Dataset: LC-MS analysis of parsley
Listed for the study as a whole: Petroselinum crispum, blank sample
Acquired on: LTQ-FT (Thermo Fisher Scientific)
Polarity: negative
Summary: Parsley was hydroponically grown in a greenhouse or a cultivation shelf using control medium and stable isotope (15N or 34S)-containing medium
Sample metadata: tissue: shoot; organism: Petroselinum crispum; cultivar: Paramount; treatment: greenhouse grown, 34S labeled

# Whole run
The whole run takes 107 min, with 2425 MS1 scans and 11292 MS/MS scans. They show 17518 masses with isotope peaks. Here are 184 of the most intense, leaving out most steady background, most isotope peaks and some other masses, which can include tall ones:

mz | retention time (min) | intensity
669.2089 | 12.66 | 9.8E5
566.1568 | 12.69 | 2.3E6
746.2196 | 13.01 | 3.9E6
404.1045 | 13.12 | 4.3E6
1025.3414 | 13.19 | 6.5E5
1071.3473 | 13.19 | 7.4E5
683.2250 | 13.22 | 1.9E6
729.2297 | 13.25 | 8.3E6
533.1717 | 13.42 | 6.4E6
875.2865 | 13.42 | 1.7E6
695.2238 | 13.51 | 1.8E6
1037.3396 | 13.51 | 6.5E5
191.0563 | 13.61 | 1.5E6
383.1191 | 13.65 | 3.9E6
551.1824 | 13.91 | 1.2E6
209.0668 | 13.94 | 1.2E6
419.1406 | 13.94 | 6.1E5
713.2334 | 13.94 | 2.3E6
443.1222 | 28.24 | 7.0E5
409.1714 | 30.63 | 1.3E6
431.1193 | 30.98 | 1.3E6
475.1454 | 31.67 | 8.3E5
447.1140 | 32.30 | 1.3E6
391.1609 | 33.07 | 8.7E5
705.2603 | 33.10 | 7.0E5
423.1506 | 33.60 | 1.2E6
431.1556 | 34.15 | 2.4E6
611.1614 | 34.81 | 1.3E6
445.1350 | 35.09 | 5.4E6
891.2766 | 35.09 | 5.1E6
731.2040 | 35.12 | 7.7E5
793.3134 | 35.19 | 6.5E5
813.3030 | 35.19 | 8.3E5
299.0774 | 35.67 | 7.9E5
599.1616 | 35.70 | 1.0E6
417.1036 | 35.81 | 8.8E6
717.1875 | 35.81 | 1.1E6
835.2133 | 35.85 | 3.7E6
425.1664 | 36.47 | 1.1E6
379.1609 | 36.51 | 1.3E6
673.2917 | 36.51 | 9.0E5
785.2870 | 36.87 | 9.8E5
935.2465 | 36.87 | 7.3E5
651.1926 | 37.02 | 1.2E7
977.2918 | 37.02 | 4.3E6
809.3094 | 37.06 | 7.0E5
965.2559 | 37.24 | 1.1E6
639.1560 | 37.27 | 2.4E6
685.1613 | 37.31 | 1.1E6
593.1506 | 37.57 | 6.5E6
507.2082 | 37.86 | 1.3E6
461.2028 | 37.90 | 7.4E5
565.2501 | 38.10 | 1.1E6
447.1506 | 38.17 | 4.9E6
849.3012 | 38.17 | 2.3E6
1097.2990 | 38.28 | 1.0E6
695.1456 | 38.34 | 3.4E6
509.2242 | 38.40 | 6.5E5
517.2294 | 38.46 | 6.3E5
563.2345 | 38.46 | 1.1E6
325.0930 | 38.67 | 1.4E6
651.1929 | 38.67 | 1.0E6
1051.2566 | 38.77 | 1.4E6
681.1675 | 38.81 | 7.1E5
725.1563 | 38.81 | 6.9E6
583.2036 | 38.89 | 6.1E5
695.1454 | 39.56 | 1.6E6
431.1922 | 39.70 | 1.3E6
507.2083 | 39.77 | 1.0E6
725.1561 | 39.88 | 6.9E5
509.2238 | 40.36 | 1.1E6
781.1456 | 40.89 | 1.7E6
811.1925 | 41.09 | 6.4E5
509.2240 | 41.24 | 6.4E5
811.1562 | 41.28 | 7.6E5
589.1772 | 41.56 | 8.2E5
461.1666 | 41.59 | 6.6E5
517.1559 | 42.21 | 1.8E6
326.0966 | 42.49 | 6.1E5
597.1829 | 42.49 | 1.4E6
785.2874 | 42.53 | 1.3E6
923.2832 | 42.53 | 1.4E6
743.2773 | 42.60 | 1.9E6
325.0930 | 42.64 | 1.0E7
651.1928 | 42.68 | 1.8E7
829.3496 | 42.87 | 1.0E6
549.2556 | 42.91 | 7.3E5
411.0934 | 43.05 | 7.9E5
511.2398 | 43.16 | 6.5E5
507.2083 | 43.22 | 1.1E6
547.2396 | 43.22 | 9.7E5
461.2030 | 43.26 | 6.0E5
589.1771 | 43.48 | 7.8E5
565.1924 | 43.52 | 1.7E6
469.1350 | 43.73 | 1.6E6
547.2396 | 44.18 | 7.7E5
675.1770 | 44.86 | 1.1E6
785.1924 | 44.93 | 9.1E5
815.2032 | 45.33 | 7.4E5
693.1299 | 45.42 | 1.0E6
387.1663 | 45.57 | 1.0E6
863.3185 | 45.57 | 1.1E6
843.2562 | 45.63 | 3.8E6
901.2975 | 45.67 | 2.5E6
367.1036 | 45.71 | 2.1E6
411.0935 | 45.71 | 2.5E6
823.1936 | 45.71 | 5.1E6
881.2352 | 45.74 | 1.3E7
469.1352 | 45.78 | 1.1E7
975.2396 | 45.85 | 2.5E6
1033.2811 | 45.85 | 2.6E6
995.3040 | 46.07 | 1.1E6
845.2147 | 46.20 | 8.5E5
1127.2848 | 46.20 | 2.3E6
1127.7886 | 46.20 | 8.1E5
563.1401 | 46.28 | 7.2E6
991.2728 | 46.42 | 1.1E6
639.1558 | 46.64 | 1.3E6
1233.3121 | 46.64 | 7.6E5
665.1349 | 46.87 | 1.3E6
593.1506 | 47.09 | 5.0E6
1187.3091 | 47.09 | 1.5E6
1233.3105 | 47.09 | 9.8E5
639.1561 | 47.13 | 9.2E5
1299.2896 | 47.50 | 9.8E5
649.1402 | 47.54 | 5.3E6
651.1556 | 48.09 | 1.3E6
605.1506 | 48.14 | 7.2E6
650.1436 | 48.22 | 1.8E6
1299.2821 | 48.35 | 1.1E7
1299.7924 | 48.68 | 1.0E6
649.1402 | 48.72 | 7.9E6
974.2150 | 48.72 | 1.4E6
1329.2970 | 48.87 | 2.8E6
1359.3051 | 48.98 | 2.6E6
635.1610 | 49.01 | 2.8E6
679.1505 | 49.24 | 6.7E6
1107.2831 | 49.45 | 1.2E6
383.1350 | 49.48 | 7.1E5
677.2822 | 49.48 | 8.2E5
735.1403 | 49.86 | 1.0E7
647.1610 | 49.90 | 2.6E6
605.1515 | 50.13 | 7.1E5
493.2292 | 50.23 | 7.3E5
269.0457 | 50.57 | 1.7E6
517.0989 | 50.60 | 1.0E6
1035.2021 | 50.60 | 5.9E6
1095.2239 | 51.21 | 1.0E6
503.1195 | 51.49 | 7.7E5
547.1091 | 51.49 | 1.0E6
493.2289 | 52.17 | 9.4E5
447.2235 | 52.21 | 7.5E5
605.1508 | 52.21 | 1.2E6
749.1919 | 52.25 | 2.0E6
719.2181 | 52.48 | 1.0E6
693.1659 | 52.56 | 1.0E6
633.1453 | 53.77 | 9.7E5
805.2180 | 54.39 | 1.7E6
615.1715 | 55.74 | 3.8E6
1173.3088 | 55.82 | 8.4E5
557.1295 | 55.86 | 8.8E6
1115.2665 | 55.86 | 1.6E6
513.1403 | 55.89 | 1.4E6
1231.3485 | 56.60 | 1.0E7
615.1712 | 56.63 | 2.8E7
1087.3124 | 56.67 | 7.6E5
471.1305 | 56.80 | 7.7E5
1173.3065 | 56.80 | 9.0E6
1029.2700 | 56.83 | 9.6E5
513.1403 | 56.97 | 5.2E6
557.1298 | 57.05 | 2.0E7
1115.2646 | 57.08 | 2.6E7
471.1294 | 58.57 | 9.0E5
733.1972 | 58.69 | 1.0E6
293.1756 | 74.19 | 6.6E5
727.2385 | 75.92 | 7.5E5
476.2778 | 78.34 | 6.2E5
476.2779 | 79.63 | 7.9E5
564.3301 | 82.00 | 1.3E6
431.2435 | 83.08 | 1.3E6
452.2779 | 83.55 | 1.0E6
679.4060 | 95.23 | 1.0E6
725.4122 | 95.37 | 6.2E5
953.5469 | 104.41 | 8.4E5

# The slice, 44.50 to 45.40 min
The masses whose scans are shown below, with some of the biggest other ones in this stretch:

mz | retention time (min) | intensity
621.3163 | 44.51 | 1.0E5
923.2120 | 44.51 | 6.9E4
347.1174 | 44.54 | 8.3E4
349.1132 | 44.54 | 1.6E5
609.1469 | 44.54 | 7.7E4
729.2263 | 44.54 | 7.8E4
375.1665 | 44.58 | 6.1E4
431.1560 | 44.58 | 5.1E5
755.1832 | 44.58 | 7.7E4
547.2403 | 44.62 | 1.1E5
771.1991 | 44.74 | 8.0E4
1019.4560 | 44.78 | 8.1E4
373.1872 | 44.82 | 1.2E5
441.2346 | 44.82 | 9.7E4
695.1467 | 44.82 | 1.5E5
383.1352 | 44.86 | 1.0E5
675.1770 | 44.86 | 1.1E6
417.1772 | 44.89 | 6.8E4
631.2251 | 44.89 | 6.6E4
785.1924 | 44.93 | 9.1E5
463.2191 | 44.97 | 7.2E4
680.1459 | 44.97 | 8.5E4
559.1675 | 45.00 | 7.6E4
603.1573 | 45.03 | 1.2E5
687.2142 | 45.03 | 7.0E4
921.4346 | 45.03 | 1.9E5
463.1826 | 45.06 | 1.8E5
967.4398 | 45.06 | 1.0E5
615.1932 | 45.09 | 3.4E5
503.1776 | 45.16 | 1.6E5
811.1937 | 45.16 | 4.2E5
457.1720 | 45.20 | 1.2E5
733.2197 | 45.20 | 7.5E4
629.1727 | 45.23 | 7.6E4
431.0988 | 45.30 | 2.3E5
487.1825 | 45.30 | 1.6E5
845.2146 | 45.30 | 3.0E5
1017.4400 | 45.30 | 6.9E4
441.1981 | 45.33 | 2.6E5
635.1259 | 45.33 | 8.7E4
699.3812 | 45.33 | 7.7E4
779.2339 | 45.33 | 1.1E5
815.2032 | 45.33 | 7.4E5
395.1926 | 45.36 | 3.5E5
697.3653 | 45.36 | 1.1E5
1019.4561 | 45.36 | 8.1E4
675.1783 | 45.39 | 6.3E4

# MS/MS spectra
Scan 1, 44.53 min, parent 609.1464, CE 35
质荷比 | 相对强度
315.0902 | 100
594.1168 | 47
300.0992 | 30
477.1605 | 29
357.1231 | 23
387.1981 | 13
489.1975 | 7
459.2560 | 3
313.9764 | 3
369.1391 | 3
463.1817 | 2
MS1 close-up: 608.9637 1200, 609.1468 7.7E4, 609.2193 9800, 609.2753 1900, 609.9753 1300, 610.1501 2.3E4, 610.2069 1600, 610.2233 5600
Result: Best ion formula, uncertain: C27H29O16-. A better scan would help confirm this.

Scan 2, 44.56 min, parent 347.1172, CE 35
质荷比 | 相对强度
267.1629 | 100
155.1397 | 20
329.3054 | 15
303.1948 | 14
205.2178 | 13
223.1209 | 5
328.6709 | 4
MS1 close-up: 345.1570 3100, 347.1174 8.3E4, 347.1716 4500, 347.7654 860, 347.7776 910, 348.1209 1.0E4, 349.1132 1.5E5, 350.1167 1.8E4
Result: The ion is C15H23O7S-. A better scan would help confirm this. Much of the strong signal is not assigned to this ion.

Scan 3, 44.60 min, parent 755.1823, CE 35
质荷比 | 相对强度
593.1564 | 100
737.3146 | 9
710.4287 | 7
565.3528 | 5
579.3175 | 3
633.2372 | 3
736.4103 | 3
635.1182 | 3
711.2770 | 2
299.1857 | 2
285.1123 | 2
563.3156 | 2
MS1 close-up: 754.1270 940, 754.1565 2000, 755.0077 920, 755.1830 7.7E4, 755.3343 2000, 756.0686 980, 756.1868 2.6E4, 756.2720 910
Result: Likely formula C36H36O18 ([M-H]-, ion C36H35O18-).

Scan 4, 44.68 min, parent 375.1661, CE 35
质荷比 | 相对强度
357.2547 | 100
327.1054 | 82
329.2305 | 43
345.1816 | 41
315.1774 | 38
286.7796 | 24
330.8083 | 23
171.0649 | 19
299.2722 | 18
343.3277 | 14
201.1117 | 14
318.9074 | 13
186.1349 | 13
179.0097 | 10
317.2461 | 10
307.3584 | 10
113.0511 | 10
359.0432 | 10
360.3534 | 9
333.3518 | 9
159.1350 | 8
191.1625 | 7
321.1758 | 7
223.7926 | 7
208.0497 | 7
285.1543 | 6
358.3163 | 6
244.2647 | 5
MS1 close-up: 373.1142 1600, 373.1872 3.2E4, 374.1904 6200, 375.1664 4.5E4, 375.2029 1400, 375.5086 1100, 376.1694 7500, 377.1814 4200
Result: Best ion formula, uncertain: C17H27O9-. Much of the strong signal is not assigned to this ion.

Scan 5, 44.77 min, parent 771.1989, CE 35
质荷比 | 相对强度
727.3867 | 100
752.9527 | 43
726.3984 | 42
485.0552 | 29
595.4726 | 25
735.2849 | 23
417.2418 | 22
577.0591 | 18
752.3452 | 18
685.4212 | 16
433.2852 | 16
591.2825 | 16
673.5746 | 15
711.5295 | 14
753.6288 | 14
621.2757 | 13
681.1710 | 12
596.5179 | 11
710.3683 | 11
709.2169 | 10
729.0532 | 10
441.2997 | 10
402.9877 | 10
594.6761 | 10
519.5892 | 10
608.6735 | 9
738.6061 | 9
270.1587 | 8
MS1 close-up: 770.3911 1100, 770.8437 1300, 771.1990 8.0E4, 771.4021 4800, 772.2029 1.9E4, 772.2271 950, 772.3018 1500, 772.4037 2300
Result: Best ion formula, uncertain: C33H39O21-. Much of the strong signal is not assigned to this ion.

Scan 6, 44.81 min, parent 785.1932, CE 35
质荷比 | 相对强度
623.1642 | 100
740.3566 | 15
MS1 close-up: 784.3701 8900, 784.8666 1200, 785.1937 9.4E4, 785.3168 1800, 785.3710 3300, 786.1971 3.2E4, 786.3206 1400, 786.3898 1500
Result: The ion is C37H37O19-. Estimated probability 0.94.
Annotated peaks:
  623.1642: C28H31O16-

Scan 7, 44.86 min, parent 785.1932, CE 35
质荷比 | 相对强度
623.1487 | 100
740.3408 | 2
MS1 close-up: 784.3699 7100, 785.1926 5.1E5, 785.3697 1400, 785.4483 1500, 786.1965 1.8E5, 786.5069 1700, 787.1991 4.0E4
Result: The ion is C37H37O19-. A better scan would help confirm this.

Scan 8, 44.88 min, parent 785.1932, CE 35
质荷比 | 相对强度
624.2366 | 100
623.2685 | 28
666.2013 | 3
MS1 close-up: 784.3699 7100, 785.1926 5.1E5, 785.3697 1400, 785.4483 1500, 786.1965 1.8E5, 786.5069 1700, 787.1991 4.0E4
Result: The ion is C37H37O19-. A better scan would help confirm this. Much of the strong signal is not assigned to this ion.

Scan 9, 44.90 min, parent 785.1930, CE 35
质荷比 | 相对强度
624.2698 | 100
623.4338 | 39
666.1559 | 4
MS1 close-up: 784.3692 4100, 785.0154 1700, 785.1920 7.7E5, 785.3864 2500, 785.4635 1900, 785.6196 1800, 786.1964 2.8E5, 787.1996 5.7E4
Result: The ion is C37H37O19-. A better scan would help confirm this. Much of the strong signal is not assigned to this ion.

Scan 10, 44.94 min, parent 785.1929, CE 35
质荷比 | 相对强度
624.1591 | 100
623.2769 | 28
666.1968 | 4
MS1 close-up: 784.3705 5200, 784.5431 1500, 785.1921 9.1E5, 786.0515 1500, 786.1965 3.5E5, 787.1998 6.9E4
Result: The ion is C37H37O19-. A better scan would help confirm this.

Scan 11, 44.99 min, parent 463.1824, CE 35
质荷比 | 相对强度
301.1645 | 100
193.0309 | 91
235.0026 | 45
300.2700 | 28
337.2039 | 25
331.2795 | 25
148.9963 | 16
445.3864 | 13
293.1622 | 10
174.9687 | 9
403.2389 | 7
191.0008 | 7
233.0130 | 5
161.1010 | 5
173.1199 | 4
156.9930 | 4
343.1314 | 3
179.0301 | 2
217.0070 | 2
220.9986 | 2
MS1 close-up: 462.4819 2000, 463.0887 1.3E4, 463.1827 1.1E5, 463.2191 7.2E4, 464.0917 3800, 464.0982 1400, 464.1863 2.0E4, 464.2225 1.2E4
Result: Best ion formula, uncertain: C20H31O12-.

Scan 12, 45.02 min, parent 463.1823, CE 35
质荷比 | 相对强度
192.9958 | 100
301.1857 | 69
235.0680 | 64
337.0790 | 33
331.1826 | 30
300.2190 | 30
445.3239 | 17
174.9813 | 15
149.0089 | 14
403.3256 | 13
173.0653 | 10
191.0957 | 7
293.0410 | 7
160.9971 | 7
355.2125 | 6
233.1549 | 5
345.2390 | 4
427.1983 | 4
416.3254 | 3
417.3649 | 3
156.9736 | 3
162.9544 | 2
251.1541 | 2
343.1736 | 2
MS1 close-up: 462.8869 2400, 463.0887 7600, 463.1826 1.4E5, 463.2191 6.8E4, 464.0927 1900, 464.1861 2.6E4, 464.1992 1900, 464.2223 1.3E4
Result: Best ion formula, uncertain: C20H31O12-. A better scan would help confirm this. Much of the strong signal is not assigned to this ion.

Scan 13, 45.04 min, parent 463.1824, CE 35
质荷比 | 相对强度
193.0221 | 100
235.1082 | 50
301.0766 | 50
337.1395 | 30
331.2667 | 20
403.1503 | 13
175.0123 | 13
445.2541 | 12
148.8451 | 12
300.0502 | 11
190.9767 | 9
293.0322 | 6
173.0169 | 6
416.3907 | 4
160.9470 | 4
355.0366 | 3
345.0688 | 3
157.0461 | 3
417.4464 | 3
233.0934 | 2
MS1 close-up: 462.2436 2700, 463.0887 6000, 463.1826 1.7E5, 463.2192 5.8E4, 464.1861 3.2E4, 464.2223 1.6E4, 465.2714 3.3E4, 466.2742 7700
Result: Best ion formula, uncertain: C20H31O12-. A better scan would help confirm this. Much of the strong signal is not assigned to this ion.

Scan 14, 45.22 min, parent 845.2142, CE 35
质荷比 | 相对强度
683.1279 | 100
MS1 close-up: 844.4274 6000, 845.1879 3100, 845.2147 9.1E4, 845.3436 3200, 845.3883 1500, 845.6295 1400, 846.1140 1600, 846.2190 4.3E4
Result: Best ion formula, uncertain: C39H41O21-. Estimated probability 0.80.
Annotated peaks:
  683.1279: C32H27O17-

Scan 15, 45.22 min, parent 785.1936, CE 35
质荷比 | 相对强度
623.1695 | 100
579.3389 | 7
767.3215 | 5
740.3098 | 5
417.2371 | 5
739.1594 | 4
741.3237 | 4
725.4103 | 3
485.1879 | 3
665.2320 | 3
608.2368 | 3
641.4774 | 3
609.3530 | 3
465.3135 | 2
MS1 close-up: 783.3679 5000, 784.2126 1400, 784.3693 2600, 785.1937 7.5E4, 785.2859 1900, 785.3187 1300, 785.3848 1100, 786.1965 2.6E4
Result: Best ion formula, uncertain: C37H37O19-. Much of the strong signal is not assigned to this ion.

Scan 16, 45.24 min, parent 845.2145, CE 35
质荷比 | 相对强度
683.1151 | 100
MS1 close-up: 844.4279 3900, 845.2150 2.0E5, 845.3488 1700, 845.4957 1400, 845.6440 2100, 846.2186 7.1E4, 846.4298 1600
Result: Best ion formula, uncertain: C39H41O21-. A better scan would help confirm this.

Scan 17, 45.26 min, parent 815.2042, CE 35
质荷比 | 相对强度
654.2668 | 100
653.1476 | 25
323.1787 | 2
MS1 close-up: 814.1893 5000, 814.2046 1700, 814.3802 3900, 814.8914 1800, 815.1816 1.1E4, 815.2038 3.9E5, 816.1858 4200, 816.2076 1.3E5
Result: The ion is C38H39O20-. A better scan would help confirm this. Much of the strong signal is not assigned to this ion.

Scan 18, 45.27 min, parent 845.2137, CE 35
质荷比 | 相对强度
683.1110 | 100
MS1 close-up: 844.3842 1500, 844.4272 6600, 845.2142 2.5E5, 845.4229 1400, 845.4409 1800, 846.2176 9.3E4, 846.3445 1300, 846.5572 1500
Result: Best ion formula, uncertain: C39H41O21-. A better scan would help confirm this. Estimated probability 0.78.
Annotated peaks:
  683.1110: C28H27O20-

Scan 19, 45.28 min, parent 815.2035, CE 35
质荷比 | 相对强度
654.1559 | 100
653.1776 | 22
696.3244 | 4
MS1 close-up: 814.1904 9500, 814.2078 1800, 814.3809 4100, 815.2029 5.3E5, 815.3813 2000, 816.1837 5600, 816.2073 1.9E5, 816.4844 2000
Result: The ion is C38H39O20-. A better scan would help confirm this.

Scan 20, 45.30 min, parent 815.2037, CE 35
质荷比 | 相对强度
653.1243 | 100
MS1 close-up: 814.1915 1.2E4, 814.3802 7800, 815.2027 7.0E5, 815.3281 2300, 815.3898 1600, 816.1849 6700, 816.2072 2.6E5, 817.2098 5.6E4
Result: The ion is C38H39O20-. A better scan would help confirm this.

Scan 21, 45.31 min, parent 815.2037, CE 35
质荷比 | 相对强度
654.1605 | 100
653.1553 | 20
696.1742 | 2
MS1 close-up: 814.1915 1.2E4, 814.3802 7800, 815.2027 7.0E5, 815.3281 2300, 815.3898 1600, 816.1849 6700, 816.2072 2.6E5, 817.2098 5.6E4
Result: The ion is C38H39O20-. Estimated probability 0.92.
Annotated peaks:
  654.1605: C32H30O15-•

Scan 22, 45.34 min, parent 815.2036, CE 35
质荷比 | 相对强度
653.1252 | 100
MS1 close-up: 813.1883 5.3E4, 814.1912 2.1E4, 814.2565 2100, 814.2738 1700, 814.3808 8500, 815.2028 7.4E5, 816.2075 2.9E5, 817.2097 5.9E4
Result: The ion is C38H39O20-. A better scan would help confirm this.

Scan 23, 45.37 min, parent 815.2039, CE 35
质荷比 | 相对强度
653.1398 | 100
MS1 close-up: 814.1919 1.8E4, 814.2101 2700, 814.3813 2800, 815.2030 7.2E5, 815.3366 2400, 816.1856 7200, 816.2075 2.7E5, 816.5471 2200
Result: The ion is C38H39O20-. A better scan would help confirm this.

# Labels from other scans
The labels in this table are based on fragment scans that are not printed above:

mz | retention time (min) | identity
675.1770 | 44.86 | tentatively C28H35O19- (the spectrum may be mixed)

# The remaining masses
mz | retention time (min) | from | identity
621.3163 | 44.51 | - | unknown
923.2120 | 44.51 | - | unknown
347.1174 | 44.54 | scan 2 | probably C15H23O7S- (the spectrum may be mixed)
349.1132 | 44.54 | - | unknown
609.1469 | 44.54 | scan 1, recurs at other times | tentatively C27H29O16- (perhaps background, or a peak's tail)
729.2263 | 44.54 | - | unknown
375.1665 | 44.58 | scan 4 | tentatively C17H27O9- (the spectrum may be mixed)
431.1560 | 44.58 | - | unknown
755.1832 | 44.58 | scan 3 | probably C36H36O18 [M-H]-
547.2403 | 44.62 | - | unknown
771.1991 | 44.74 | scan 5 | tentatively C33H39O21- (the spectrum may be mixed)
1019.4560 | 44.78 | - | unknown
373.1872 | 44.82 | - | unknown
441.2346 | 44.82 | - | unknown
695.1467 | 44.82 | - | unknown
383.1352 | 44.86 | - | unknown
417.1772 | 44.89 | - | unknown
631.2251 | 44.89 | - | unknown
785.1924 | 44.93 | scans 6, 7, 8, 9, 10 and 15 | C37H37O19-
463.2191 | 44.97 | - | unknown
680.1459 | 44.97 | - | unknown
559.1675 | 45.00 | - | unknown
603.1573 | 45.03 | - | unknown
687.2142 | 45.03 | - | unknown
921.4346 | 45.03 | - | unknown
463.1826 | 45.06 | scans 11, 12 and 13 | tentatively C20H31O12-
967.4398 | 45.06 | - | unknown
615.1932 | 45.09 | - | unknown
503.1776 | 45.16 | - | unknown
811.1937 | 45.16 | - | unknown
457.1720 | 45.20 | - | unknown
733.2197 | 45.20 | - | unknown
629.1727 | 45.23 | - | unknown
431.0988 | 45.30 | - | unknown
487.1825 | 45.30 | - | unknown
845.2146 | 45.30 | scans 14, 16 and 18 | tentatively C39H41O21-
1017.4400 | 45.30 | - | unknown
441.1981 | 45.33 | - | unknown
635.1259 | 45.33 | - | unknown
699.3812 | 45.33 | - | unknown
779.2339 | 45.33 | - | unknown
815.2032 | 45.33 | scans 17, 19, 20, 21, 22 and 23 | probably C38H39O20- (the spectrum may be mixed)
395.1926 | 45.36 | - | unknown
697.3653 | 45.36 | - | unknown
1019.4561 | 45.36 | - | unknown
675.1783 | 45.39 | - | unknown